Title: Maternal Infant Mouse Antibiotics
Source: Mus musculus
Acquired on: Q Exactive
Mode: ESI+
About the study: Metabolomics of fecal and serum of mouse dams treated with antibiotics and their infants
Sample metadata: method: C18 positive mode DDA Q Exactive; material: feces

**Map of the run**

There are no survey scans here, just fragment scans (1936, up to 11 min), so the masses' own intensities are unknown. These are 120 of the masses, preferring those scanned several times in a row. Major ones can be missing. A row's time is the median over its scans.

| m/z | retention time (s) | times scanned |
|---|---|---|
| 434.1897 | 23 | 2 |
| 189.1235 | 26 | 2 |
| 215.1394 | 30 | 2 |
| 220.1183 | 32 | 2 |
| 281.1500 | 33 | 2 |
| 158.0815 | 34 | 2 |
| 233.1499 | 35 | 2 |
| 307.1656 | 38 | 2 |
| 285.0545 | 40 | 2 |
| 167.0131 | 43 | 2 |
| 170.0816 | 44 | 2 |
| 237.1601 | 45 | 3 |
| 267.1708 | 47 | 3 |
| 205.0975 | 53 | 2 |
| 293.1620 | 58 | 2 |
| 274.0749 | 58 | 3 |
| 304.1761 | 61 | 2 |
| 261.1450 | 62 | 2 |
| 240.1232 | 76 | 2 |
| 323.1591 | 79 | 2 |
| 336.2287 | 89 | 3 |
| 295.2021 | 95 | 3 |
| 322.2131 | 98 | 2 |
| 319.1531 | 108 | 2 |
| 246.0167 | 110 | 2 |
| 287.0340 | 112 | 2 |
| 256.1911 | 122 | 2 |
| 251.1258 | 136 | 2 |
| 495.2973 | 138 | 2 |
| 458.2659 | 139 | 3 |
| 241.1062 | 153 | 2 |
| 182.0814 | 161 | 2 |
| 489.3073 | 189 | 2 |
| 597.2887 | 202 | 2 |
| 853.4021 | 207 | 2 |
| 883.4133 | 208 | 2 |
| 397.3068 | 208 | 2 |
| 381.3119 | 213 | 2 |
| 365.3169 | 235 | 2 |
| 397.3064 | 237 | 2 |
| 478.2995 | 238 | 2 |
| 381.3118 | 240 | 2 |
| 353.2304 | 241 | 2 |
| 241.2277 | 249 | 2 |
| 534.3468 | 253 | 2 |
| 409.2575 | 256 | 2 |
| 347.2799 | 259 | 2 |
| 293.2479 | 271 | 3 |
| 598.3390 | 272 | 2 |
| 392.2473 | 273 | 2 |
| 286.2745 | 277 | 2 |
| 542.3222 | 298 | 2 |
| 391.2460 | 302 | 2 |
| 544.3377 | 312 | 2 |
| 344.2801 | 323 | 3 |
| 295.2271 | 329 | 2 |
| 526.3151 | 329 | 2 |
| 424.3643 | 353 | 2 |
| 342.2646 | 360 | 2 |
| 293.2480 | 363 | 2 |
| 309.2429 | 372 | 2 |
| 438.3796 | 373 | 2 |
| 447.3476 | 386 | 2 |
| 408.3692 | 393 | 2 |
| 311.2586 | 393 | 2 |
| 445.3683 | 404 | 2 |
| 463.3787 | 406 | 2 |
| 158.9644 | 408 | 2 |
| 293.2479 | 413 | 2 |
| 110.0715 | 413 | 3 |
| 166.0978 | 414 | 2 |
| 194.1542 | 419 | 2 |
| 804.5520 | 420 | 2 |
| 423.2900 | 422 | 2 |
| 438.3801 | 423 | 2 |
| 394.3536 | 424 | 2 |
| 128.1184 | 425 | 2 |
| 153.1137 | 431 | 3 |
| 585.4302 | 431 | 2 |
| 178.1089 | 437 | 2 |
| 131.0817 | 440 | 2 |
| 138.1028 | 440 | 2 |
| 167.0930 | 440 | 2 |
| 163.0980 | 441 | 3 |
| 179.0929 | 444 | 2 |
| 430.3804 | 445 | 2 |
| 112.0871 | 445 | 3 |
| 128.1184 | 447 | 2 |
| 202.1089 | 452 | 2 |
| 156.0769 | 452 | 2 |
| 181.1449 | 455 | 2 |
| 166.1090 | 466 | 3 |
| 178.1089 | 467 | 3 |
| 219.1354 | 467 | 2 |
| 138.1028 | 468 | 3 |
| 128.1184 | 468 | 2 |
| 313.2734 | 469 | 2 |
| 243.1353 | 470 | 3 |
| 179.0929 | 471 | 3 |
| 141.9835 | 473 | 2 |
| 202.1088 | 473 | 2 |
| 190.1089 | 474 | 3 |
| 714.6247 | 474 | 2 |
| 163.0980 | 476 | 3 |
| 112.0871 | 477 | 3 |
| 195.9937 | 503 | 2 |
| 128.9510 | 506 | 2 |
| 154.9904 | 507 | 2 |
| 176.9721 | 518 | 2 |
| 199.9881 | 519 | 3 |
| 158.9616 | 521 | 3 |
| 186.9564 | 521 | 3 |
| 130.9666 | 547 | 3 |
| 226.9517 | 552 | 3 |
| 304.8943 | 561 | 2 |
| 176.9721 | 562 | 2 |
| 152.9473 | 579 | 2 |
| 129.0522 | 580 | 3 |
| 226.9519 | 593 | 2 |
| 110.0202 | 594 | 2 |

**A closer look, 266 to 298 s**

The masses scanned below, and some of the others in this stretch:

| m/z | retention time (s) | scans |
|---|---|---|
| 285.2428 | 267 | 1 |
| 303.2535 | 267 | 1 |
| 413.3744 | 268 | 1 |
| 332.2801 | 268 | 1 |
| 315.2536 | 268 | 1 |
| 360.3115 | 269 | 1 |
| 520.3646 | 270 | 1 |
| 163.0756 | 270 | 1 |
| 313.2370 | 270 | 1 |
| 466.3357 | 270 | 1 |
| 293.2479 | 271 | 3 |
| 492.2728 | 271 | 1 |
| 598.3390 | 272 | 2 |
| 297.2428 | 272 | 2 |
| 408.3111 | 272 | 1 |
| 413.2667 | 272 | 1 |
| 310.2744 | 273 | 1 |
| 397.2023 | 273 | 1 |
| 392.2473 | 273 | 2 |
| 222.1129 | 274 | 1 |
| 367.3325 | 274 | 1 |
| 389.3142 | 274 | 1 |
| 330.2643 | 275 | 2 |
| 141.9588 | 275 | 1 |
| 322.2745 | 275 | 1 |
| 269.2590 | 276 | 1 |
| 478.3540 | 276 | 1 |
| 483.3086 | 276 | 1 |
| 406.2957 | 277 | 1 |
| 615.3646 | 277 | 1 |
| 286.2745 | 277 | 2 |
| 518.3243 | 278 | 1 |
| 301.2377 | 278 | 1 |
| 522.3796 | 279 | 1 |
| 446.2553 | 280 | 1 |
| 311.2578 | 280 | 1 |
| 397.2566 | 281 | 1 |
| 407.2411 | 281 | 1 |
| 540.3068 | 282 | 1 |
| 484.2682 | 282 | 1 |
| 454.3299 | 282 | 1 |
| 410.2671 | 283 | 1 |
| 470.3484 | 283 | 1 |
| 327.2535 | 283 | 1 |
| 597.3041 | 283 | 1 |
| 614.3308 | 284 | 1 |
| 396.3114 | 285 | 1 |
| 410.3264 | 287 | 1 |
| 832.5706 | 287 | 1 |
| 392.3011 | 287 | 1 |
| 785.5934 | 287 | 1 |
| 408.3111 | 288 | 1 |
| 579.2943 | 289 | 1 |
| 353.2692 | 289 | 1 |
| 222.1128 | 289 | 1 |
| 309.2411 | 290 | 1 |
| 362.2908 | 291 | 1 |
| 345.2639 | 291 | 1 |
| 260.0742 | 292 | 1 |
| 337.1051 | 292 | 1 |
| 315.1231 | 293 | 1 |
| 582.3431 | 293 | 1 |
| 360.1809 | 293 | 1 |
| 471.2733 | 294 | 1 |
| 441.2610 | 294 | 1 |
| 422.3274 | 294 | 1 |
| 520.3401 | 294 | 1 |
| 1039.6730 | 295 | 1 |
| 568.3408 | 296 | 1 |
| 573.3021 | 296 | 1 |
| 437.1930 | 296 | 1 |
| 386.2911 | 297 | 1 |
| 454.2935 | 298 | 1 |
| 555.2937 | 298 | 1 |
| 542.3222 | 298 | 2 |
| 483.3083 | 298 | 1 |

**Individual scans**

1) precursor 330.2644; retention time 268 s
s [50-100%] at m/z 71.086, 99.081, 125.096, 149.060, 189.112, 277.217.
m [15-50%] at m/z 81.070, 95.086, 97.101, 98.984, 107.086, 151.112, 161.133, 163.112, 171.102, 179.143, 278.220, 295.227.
Ion C18H36NO4+, likely [M+NH4]+ of C18H32O4; structure open. Estimated probability 0.96. Class: Fatty Acyls.
Assigned peaks: 71.086 C5H11+; 81.070 C6H9+; 95.086 C7H11+; 97.101 C7H13+; 99.081 C6H11O+; 107.086 C8H11+; 125.096 C8H13O+; 149.060 C9H9O2+; 151.112 C10H15O+; 161.133 C12H17+; 163.112 C11H15O+; 171.102 C9H15O3+; 179.143 C12H19O+; 189.112 C9H17O4+; 277.217 C18H29O2+ (loss of 2 H2O + NH3); 295.227 C18H31O3+ (loss of H2O + NH3)

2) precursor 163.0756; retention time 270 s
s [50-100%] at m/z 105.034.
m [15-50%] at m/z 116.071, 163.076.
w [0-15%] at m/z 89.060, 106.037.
Composition C10H11O2+; not identified further. Possibly formed in the source. Estimated probability 1.00.
Assigned peaks: 105.034 C7H5O+ (loss of C3H6O); 163.076 C10H11O2+ (precursor)

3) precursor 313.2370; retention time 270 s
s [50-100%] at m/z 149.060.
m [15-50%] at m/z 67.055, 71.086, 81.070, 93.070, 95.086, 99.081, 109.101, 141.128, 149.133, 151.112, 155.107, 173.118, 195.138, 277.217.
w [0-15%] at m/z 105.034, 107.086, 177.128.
Appears at about the same time as scan 1, and the two masses fit one molecule, C18H32O4, as [M+NH4]+ there and [M+H]+ here. That would make the ion C18H33O4+.
Assigned peaks: 67.055 C5H7+; 71.086 C5H11+; 81.070 C6H9+; 93.070 C7H9+; 95.086 C7H11+; 99.081 C6H11O+; 105.034 C7H5O+; 107.086 C8H11+; 109.101 C8H13+; 141.128 C9H17O+; 149.060 C9H9O2+; 149.133 C11H17+; 151.112 C10H15O+; 155.107 C9H15O2+; 173.118 C9H17O3+; 195.138 C12H19O2+; 277.217 C18H29O2+ (loss of 2 H2O)

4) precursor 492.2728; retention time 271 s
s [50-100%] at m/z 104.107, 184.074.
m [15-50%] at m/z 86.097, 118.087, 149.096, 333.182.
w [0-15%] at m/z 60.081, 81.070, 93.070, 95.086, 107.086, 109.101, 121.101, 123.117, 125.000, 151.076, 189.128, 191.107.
Fragments with one fitting formula: 151.076 C9H11O2+, 149.096 C10H13O+, 123.117 C9H15+, 118.087 C5H12NO2+, 109.101 C8H13+, 107.086 C8H11+, 104.107 C5H14NO+, 95.086 C7H11+, 93.070 C7H9+, 86.097 C5H12N+, 81.070 C6H9+, 60.081 C3H10N+. Tentative formulas, best first: C23H43NO8P+ 0.48. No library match.

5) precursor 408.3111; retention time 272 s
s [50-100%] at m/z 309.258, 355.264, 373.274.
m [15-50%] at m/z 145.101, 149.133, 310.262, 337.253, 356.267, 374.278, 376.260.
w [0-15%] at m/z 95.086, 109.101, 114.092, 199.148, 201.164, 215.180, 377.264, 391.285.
Composition C24H42NO4+; not identified further. Estimated probability 1.00. Class: Steroids and steroid derivatives.
Assigned peaks: 95.086 C7H11+; 109.101 C8H13+; 145.101 C11H13+; 149.133 C11H17+; 199.148 C15H19+; 201.164 C15H21+; 215.180 C16H23+; 309.258 C23H33+; 337.253 C24H33O+; 355.264 C24H35O2+ (loss of 2 H2O + NH3); 373.274 C24H37O3+ (loss of H2O + NH3); 391.285 C24H39O4+ (loss of NH3)

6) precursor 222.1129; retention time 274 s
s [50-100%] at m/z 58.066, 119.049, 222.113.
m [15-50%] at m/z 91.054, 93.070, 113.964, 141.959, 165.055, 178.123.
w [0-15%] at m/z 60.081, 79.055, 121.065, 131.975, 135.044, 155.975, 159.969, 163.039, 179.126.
Composition C12H16NO3+; not identified further. Estimated probability 1.00.
Assigned peaks: 58.066 C3H8N+; 60.081 C3H10N+; 79.055 C6H7+; 91.054 C7H7+; 93.070 C7H9+; 119.049 C8H7O+; 121.065 C8H9O+; 135.044 C8H7O2+ (loss of C4H9NO); 163.039 C9H7O3+ (loss of C3H9N); 165.055 C9H9O3+ (loss of C3H7N); 178.123 C11H16NO+ (loss of CO2); 222.113 C12H16NO3+ (precursor)

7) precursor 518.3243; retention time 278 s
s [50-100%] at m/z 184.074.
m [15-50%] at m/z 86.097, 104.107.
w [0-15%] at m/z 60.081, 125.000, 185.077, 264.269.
Fragments are those of a lysophosphatidylcholine. Mass fits LPC 18:3, C26H48NO7P, as [M+H]+.
Assigned peaks: 60.081 C3H10N+; 86.097 C5H12N+; 104.107 C5H14NO+; 125.000 C2H6O4P+; 184.074 C5H15NO4P+; 264.269 C18H34N+

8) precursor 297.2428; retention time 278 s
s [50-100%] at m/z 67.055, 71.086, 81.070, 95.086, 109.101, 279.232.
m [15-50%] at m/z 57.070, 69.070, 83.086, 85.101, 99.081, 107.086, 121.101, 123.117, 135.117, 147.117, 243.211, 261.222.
Composition C18H33O3+; not identified further. Estimated probability 1.00.
Assigned peaks: 57.070 C4H9+; 67.055 C5H7+; 69.070 C5H9+; 71.086 C5H11+; 81.070 C6H9+; 83.086 C6H11+; 85.101 C6H13+; 95.086 C7H11+; 99.081 C6H11O+; 107.086 C8H11+; 109.101 C8H13+; 123.117 C9H15+; 135.117 C10H15+; 147.117 C11H15+; 243.211 C18H27+ (loss of 3 H2O); 261.222 C18H29O+ (loss of 2 H2O); 279.232 C18H31O2+ (loss of H2O)

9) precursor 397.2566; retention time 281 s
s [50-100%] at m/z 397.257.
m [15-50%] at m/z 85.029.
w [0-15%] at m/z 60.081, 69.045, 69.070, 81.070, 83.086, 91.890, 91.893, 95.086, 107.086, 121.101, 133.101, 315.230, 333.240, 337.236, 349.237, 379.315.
Ion C20H38NaO6+, likely [M+Na]+ of C20H38O6; structure open. This ion alone may not settle the call. Estimated probability 0.83.
Assigned peaks: 69.070 C5H9+; 81.070 C6H9+; 83.086 C6H11+; 85.029 C4H5O2+; 95.086 C7H11+; 107.086 C8H11+; 133.101 C10H13+; 333.240 C19H34NaO3+ (loss of CH2O2 + H2O); 337.236 C18H34NaO4+ (loss of C2H4O2); 397.257 C20H38NaO6+ (precursor)

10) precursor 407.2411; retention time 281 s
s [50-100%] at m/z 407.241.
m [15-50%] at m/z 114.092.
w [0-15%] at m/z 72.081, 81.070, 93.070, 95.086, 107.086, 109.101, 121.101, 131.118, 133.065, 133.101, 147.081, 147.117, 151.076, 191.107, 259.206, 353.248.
Tentative formulas, best first: C19H31N6O4+ 0.80. If right, neutral C19H30N6O4, [M+H]+. If C19H31N6O4+: fragments: 191.107 C12H15O2+, 151.076 C9H11O2+, 147.117 C11H15+, 147.081 C10H11O+, 133.101 C10H13+, 133.065 C9H9O+, 131.118 C6H15N2O+, 114.092 C6H12NO+, 109.101 C8H13+, 107.086 C8H11+, 95.086 C7H11+, 93.070 C7H9+, 81.070 C6H9+, 72.081 C4H10N+. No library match.

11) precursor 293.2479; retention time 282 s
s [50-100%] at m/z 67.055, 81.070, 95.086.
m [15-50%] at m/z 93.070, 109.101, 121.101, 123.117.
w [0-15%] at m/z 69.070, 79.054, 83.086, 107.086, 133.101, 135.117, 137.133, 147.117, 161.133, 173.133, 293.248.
Composition C19H33O2+; not identified further. Estimated probability 1.00. Class: Fatty Acyls.
Assigned peaks: 67.055 C5H7+; 69.070 C5H9+; 79.054 C6H7+; 81.070 C6H9+; 83.086 C6H11+; 93.070 C7H9+; 95.086 C7H11+; 107.086 C8H11+; 109.101 C8H13+; 123.117 C9H15+; 133.101 C10H13+; 135.117 C10H15+; 137.133 C10H17+; 147.117 C11H15+; 161.133 C12H17+; 293.248 C19H33O2+ (precursor)

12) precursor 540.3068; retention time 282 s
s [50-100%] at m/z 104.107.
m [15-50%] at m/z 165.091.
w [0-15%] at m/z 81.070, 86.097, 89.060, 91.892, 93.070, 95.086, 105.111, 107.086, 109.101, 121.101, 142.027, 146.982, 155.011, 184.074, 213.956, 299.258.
Comes out with scan 7, and the two masses fit one molecule, C26H48NO7P, as [M+H]+ there and [M+Na]+ here. A weak lead: LPC 18:3, C26H48NO7P, [M+Na]+. Estimated probability 0.56.
Assigned peaks: 81.070 C6H9+; 86.097 C5H12N+; 93.070 C7H9+; 95.086 C7H11+; 104.107 C5H14NO+; 107.086 C8H11+; 109.101 C8H13+; 146.982 C2H5NaO4P+; 165.091 C10H13O2+; 299.258 C18H35O3+

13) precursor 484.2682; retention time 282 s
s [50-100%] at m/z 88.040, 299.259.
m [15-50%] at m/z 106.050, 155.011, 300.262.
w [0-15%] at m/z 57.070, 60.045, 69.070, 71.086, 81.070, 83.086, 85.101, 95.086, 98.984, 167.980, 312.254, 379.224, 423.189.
A weak lead: LPS 15:0, C21H42NO9P, [M+H]+. Estimated probability 0.60.
Assigned peaks: 57.070 C4H9+; 60.045 C2H6NO+; 69.070 C5H9+; 71.086 C5H11+; 81.070 C6H9+; 83.086 C6H11+; 85.101 C6H13+; 88.040 C3H6NO2+; 95.086 C7H11+; 98.984 H4O4P+; 106.050 C3H8NO3+; 155.011 C3H8O5P+; 299.259 C18H35O3+; 312.254 C18H34NO3+; 379.224 C18H36O6P+

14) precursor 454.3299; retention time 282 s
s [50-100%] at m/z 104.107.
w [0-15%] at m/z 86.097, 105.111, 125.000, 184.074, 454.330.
Likely the lipid LPC O-14:0 (C22H48NO6P, [M+H]+). Estimated probability 0.80.
Assigned peaks: 86.097 C5H12N+; 104.107 C5H14NO+; 125.000 C2H6O4P+; 184.074 C5H15NO4P+; 454.330 C22H49NO6P+ (precursor)

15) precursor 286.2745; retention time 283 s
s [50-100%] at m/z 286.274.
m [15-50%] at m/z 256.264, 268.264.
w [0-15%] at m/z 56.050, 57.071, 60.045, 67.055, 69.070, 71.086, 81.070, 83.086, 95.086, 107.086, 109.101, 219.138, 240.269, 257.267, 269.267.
Composition C17H36NO2+; not identified further. Estimated probability 1.00.
Assigned peaks: 56.050 C3H6N+; 57.071 C4H9+; 60.045 C2H6NO+; 67.055 C5H7+; 69.070 C5H9+; 71.086 C5H11+; 81.070 C6H9+; 83.086 C6H11+; 95.086 C7H11+; 107.086 C8H11+; 109.101 C8H13+; 240.269 C16H34N+ (loss of CH2O2); 256.264 C16H34NO+ (loss of CH2O); 268.264 C17H34NO+ (loss of H2O); 286.274 C17H36NO2+ (precursor)

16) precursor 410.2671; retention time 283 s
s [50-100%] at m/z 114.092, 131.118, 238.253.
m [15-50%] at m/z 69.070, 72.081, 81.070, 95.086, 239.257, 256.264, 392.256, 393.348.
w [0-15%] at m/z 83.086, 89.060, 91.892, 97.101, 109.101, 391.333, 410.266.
Composition C19H41NO6P+; not identified further. Estimated probability 0.96. Class: Glycerophospholipids. A better scan would help confirm this.
Assigned peaks: 69.070 C5H9+; 72.081 C4H10N+; 81.070 C6H9+; 83.086 C6H11+; 89.060 C4H9O2+; 95.086 C7H11+; 97.101 C7H13+; 109.101 C8H13+; 114.092 C6H12NO+; 238.253 C16H32N+; 256.264 C16H34NO+; 392.256 C19H39NO5P+ (loss of H2O); 410.266 C19H41NO6P+ (precursor)

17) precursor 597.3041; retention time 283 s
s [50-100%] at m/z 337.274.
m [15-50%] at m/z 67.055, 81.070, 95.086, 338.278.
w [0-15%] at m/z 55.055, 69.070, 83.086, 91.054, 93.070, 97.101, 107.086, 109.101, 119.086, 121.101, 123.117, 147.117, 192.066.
A weak lead: LPI 18:2, C27H49O12P, [M+H]+. Estimated probability 0.64.
Assigned peaks: 55.055 C4H7+; 67.055 C5H7+; 69.070 C5H9+; 81.070 C6H9+; 83.086 C6H11+; 91.054 C7H7+; 93.070 C7H9+; 95.086 C7H11+; 97.101 C7H13+; 107.086 C8H11+; 109.101 C8H13+; 119.086 C9H11+; 123.117 C9H15+; 147.117 C11H15+; 337.274 C21H37O3+

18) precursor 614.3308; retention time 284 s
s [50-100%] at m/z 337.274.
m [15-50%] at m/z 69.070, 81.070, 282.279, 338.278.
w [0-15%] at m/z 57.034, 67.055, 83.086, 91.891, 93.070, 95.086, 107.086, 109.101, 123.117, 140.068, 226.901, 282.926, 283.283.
Comes out with scan 17, and the two masses fit one molecule, C27H49O12P, as [M+H]+ there and [M+NH4]+ here. A weak lead: LPI 18:2, C27H49O12P, [M+NH4]+. Estimated probability 0.56.
Assigned peaks: 57.034 C3H5O+; 67.055 C5H7+; 69.070 C5H9+; 81.070 C6H9+; 83.086 C6H11+; 93.070 C7H9+; 95.086 C7H11+; 107.086 C8H11+; 109.101 C8H13+; 123.117 C9H15+; 282.279 C18H36NO+; 337.274 C21H37O3+

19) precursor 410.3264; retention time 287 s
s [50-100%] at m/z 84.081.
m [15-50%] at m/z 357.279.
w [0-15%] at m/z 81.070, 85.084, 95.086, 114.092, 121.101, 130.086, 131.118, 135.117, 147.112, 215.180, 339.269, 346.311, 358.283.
Composition C24H44NO4+; not identified further. Estimated probability 0.97. Class: Steroids and steroid derivatives. A better scan would help confirm this.
Assigned peaks: 81.070 C6H9+; 95.086 C7H11+; 135.117 C10H15+; 215.180 C16H23+; 339.269 C24H35O+; 346.311 C23H40NO+ (loss of CH2O2 + H2O); 357.279 C24H37O2+ (loss of 2 H2O + NH3)

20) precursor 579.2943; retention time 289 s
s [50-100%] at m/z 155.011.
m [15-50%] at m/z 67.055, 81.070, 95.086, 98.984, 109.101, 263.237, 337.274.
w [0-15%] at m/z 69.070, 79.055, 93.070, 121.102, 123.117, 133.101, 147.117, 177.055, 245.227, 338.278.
Tentative composition C27H48O11P+. Estimated probability 0.81. Class: Glycerophospholipids.
Assigned peaks: 67.055 C5H7+; 69.070 C5H9+; 79.055 C6H7+; 81.070 C6H9+; 93.070 C7H9+; 95.086 C7H11+; 98.984 H4O4P+; 109.101 C8H13+; 123.117 C9H15+; 133.101 C10H13+; 147.117 C11H15+; 155.011 C3H8O5P+; 177.055 C10H9O3+; 245.227 C18H29+; 263.237 C18H31O+; 337.274 C21H37O3+

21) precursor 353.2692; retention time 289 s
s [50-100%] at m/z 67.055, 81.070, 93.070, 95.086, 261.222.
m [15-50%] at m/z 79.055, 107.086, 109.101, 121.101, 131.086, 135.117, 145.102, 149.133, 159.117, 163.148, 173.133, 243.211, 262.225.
A weak lead: MG 18:3, C21H36O4, [M+H]+. Estimated probability 0.57.
Assigned peaks: 67.055 C5H7+; 79.055 C6H7+; 81.070 C6H9+; 93.070 C7H9+; 95.086 C7H11+; 107.086 C8H11+; 109.101 C8H13+; 131.086 C10H11+; 135.117 C10H15+; 145.102 C11H13+; 149.133 C11H17+; 159.117 C12H15+; 163.148 C12H19+; 173.133 C13H17+; 243.211 C18H27+; 261.222 C18H29O+ (loss of C3H8O3)

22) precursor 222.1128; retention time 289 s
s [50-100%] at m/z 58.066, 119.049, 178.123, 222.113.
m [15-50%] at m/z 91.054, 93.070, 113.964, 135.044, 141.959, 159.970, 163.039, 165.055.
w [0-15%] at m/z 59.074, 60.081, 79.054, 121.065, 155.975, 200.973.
Composition C12H16NO3+; not identified further. Estimated probability 1.00.
Assigned peaks: 58.066 C3H8N+; 60.081 C3H10N+; 79.054 C6H7+; 91.054 C7H7+; 93.070 C7H9+; 119.049 C8H7O+; 121.065 C8H9O+; 135.044 C8H7O2+ (loss of C4H9NO); 163.039 C9H7O3+ (loss of C3H9N); 165.055 C9H9O3+ (loss of C3H7N); 178.123 C11H16NO+ (loss of CO2); 222.113 C12H16NO3+ (precursor)

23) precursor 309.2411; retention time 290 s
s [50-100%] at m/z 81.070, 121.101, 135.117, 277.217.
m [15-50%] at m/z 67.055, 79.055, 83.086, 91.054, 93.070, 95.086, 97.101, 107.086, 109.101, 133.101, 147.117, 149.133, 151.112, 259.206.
Fragments with one fitting formula: 151.112 C10H15O+, 149.133 C11H17+, 147.117 C11H15+, 135.117 C10H15+, 133.101 C10H13+, 109.101 C8H13+, 107.086 C8H11+, 97.101 C7H13+, 95.086 C7H11+, 93.070 C7H9+, 91.054 C7H7+, 83.086 C6H11+, 81.070 C6H9+, 79.055 C6H7+, 67.055 C5H7+. No formula scored well. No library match.

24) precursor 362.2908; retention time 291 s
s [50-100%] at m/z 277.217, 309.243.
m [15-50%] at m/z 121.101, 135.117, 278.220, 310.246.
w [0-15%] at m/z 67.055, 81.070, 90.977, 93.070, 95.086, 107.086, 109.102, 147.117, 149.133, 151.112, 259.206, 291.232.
A weak lead: FA 18:1;O3 methyl ester, C19H36O5, [M+NH4]+. Estimated probability 0.68.
Assigned peaks: 67.055 C5H7+; 81.070 C6H9+; 93.070 C7H9+; 95.086 C7H11+; 107.086 C8H11+; 109.102 C8H13+; 135.117 C10H15+; 147.117 C11H15+; 149.133 C11H17+; 151.112 C10H15O+; 259.206 C18H27O+; 277.217 C18H29O2+; 291.232 C19H31O2+; 309.243 C19H33O3+ (loss of 2 H2O + NH3)

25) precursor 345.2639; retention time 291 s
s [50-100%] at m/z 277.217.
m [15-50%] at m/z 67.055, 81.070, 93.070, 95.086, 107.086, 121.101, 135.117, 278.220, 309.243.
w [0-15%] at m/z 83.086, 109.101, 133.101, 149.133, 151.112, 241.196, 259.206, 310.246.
Appears at about the same time as scan 24, and together they fit one molecule, C19H36O5, as [M+NH4]+ there and [M+H]+ here. A weak lead: FA 18:1;O3 methyl ester, C19H36O5, [M+H]+. Estimated probability 0.51.
Assigned peaks: 67.055 C5H7+; 81.070 C6H9+; 83.086 C6H11+; 93.070 C7H9+; 95.086 C7H11+; 107.086 C8H11+; 109.101 C8H13+; 133.101 C10H13+; 135.117 C10H15+; 149.133 C11H17+; 151.112 C10H15O+; 241.196 C18H25+; 259.206 C18H27O+; 277.217 C18H29O2+; 309.243 C19H33O3+ (loss of 2 H2O)

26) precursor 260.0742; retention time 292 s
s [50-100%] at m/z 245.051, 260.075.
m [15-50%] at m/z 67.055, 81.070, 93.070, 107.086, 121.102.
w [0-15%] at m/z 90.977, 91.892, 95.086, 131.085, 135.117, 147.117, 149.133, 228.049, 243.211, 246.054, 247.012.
Tentative composition C14H14NO2S+. Estimated probability 0.59.
Assigned peaks: 67.055 C5H7+; 81.070 C6H9+; 93.070 C7H9+; 107.086 C8H11+; 131.085 C10H11+; 228.049 C13H10NOS+ (loss of CH4O); 245.051 C13H11NO2S+•; 260.075 C14H14NO2S+ (precursor)

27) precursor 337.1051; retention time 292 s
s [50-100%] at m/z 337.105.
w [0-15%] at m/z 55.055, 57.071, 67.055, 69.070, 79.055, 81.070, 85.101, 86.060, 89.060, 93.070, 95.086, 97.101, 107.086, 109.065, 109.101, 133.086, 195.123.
Ion C18H18NaO5+, likely [M+Na]+ of C18H18O5; structure open. Estimated probability 0.71.
Assigned peaks: 55.055 C4H7+; 57.071 C4H9+; 67.055 C5H7+; 69.070 C5H9+; 79.055 C6H7+; 81.070 C6H9+; 85.101 C6H13+; 93.070 C7H9+; 95.086 C7H11+; 97.101 C7H13+; 107.086 C8H11+; 109.065 C7H9O+; 109.101 C8H13+; 337.105 C18H18NaO5+ (precursor)

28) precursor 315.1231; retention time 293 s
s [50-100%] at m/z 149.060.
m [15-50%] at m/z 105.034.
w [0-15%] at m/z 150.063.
[M+H]+ of C18H18O5, probably Diethylene glycol dibenzoate, O=C(OCCOCCOC(=O)c1ccccc1)c1ccccc1. Estimated probability 0.84.
Candidates for C18H18O5 [M+H]+, with the chance of each: 84% Diethylene glycol dibenzoate, O=C(OCCOCCOC(=O)c1ccccc1)c1ccccc1; 16% none of these
Assigned peaks: 105.034 C7H5O+ benzoyl; 149.060 C9H9O2+

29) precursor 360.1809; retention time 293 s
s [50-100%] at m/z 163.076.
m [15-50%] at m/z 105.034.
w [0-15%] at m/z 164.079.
[M+NH4]+ of C20H22O5; best candidate, uncertain: Di(propylene glycol) dibenzoate, CC(COCC(C)OC(=O)c1ccccc1)OC(=O)c1ccccc1. Estimated probability 0.62. Class: Benzene and substituted derivatives.
Candidates for C20H22O5 [M+NH4]+, with the chance of each: 62% Di(propylene glycol) dibenzoate, CC(COCC(C)OC(=O)c1ccccc1)OC(=O)c1ccccc1; 14% 2-(2-benzoyloxypropoxy)propyl benzoate, CC(COC(=O)c1ccccc1)OCC(C)OC(=O)c1ccccc1; 6% 2-(1-benzoyloxypropan-2-yloxy)propyl benzoate, CC(COC(=O)c1ccccc1)OC(C)COC(=O)c1ccccc1; 4% 3-(3-benzoyloxypropoxy)propyl benzoate, O=C(OCCCOCCCOC(=O)c1ccccc1)c1ccccc1; 14% none of these
Assigned peaks: 105.034 C7H5O+; 163.076 C10H11O2+

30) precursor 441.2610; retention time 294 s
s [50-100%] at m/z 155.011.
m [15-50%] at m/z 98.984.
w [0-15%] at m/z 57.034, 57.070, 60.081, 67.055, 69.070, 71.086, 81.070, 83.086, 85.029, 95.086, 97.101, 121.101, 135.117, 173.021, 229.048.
A weak lead: LPG O-14:1, C20H41O8P, [M+H]+. Estimated probability 0.63.
Assigned peaks: 57.034 C3H5O+; 57.070 C4H9+; 67.055 C5H7+; 69.070 C5H9+; 71.086 C5H11+; 81.070 C6H9+; 83.086 C6H11+; 85.029 C4H5O2+; 95.086 C7H11+; 97.101 C7H13+; 98.984 H4O4P+; 135.117 C10H15+; 155.011 C3H8O5P+; 173.021 C3H10O6P+; 229.048 C6H14O7P+

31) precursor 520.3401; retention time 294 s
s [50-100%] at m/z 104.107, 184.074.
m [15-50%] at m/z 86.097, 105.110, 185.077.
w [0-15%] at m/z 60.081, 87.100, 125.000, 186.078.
Fragments are those of a lysophosphatidylcholine. Mass fits LPC 18:2, C26H50NO7P, as [M+H]+.
Assigned peaks: 60.081 C3H10N+; 86.097 C5H12N+; 104.107 C5H14NO+; 125.000 C2H6O4P+; 184.074 C5H15NO4P+

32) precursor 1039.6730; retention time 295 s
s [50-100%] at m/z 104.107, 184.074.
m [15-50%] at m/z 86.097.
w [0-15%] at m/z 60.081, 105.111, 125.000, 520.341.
Elutes with scan 31, and together they fit one molecule, C26H50NO7P, as [M+H]+ there and [2M+H]+ here. So this ion is probably C52H101N2O14P2+.
Assigned peaks: 60.081 C3H10N+; 86.097 C5H12N+; 104.107 C5H14NO+; 125.000 C2H6O4P+; 184.074 C5H15NO4P+

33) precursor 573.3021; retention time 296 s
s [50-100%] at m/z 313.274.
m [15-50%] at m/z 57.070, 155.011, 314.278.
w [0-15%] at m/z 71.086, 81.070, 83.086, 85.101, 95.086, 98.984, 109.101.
Likely the lipid LPI 16:0 (C25H49O12P, [M+H]+). Estimated probability 0.78.
Assigned peaks: 57.070 C4H9+; 71.086 C5H11+; 81.070 C6H9+; 83.086 C6H11+; 85.101 C6H13+; 95.086 C7H11+; 98.984 H4O4P+; 109.101 C8H13+; 155.011 C3H8O5P+; 313.274 C19H37O3+

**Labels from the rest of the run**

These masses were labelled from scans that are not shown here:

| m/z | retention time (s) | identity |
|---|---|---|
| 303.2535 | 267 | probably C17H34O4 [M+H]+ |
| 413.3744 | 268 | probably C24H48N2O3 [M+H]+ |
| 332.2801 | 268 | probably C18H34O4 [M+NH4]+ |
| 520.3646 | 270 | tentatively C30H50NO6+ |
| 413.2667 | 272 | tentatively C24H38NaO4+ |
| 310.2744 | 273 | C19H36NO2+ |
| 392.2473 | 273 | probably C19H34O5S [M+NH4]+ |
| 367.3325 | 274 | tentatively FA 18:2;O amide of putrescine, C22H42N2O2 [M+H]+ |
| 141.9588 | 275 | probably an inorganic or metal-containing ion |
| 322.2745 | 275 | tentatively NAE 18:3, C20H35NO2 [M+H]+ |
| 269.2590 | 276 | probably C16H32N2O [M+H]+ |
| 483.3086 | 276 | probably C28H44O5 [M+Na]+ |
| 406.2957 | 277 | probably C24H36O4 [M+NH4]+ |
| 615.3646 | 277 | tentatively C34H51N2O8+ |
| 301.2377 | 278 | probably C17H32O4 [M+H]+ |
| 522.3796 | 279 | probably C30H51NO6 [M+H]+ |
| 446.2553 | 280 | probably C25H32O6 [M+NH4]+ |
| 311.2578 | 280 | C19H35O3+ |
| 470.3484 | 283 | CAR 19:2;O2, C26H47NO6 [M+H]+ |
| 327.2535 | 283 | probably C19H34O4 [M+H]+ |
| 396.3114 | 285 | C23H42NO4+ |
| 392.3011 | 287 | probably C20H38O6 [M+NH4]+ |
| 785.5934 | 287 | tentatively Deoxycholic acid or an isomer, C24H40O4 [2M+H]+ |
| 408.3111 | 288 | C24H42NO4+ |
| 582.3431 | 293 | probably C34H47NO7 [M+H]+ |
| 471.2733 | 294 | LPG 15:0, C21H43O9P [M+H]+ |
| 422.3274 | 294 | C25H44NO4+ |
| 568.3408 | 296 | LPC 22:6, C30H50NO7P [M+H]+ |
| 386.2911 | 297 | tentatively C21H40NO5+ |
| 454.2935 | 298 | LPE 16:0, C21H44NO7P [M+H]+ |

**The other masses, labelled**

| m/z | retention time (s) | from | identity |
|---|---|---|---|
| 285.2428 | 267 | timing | probably [M+H-H2O]+ of the molecule that gives 303.2535 (C17H34O4) |
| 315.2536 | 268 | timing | probably [M+H]+ of the molecule that gives 332.2801 (C18H34O4) |
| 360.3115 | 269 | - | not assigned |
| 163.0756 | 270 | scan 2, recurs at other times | C10H11O2+ (perhaps background, or a peak's tail) |
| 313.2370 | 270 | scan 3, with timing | probably [M+H]+ of the molecule that gives 330.2643 (C18H32O4) |
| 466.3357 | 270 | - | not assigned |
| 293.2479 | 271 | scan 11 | C19H33O2+ |
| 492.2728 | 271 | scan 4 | not assigned |
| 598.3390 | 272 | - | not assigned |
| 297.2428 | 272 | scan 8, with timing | probably [M+H-H2O]+ of the molecule that gives 332.2801 (C18H34O4) |
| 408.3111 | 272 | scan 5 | C24H42NO4+ |
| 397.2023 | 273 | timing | probably [M+Na]+ of the molecule that gives 392.2473 (C19H34O5S) |
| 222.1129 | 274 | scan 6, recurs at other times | C12H16NO3+ (perhaps background, or a peak's tail) |
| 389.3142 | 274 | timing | probably [M+Na]+ of the molecule that gives 367.3325 (tentatively FA 18:2;O amide of putrescine) |
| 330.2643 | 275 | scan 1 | probably C18H32O4 [M+NH4]+ |
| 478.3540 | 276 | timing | probably [M+NH4]+ of the molecule that gives 483.3086 (C28H44O5) |
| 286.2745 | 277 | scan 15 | C17H36NO2+ |
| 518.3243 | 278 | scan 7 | LPC 18:3, C26H48NO7P [M+H]+ |
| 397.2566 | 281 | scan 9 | probably C20H38O6 [M+Na]+ |
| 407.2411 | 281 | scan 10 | not assigned |
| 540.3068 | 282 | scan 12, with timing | probably [M+Na]+ of the molecule that gives 518.3243 (LPC 18:3) |
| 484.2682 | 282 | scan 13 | tentatively LPS 15:0, C21H42NO9P [M+H]+ |
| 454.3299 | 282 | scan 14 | likely LPC O-14:0, C22H48NO6P [M+H]+ |
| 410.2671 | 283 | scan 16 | probably C19H41NO6P+ |
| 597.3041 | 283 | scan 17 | tentatively LPI 18:2, C27H49O12P [M+H]+ |
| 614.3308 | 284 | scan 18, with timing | probably [M+NH4]+ of the molecule that gives 597.3041 (tentatively LPI 18:2) |
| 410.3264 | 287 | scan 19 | probably C24H44NO4+ |
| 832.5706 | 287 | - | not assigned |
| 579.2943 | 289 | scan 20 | tentatively C27H48O11P+ |
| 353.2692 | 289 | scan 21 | tentatively MG 18:3, C21H36O4 [M+H]+ |
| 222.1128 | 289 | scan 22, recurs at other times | C12H16NO3+ (perhaps background, or a peak's tail) |
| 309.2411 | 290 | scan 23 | not assigned |
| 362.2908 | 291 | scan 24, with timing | probably [M+NH4]+ of the molecule that gives 345.2639 (tentatively FA 18:1;O3 methyl ester) |
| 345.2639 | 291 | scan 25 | tentatively FA 18:1;O3 methyl ester, C19H36O5 [M+H]+ |
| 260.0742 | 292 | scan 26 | tentatively C14H14NO2S+ |
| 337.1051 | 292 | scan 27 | probably C18H18O5 [M+Na]+ |
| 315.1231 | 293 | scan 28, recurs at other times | likely Diethylene glycol dibenzoate, C18H18O5 [M+H]+, usually a lab contaminant (perhaps background, or a peak's tail) |
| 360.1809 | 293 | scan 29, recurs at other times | tentatively Di(propylene glycol) dibenzoate, C20H22O5 [M+NH4]+, usually a lab contaminant (perhaps background, or a peak's tail) |
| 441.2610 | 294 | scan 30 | tentatively LPG O-14:1, C20H41O8P [M+H]+ |
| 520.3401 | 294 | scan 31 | LPC 18:2, C26H50NO7P [M+H]+ |
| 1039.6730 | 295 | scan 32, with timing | probably [2M+H]+ of the molecule that gives 520.3401 (LPC 18:2) |
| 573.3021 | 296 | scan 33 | likely LPI 16:0, C25H49O12P [M+H]+ |
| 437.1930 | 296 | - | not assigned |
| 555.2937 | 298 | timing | probably [M+H-H2O]+ of the molecule that gives 573.3021 (likely LPI 16:0) |
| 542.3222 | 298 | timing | probably [M+Na]+ of the molecule that gives 520.3401 (LPC 18:2) |
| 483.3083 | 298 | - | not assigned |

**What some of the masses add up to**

- At 267 s, 2 masses probably come from one molecule, C17H34O4: 303.2535 [M+H]+ and 285.2428 [M+H-H2O]+.
- At 268 s, 3 masses probably come from one molecule, C18H34O4: 332.2801 [M+NH4]+, 315.2536 [M+H]+ and 297.2428 [M+H-H2O]+.
- At 273 s, 2 masses probably come from one molecule, C19H34O5S: 392.2473 [M+NH4]+ and 397.2023 [M+Na]+.
- At 274 s, 2 masses probably come from one molecule, tentatively FA 18:2;O amide of putrescine (C22H42N2O2): 367.3325 [M+H]+ and 389.3142 [M+Na]+.
- At 275 s, 2 masses probably come from one molecule, C18H32O4: 330.2643 [M+NH4]+ and 313.2370 [M+H]+.
- At 276 s, 2 masses probably come from one molecule, C28H44O5: 483.3086 [M+Na]+ and 478.3540 [M+NH4]+.
- At 278 s, 2 masses probably come from one molecule, LPC 18:3 (C26H48NO7P): 518.3243 [M+H]+ and 540.3068 [M+Na]+.
- At 283 s, 2 masses probably come from one molecule, tentatively LPI 18:2 (C27H49O12P): 597.3041 [M+H]+ and 614.3308 [M+NH4]+.
- At 291 s, 2 masses probably come from one molecule, tentatively FA 18:1;O3 methyl ester (C19H36O5): 345.2639 [M+H]+ and 362.2908 [M+NH4]+.
- At 294 s, 3 masses probably come from one molecule, LPC 18:2 (C26H50NO7P): 520.3401 [M+H]+, 542.3222 [M+Na]+ and 1039.6730 [2M+H]+.
- At 296 s, 2 masses probably come from one molecule, likely LPI 16:0 (C25H49O12P): 573.3021 [M+H]+ and 555.2937 [M+H-H2O]+.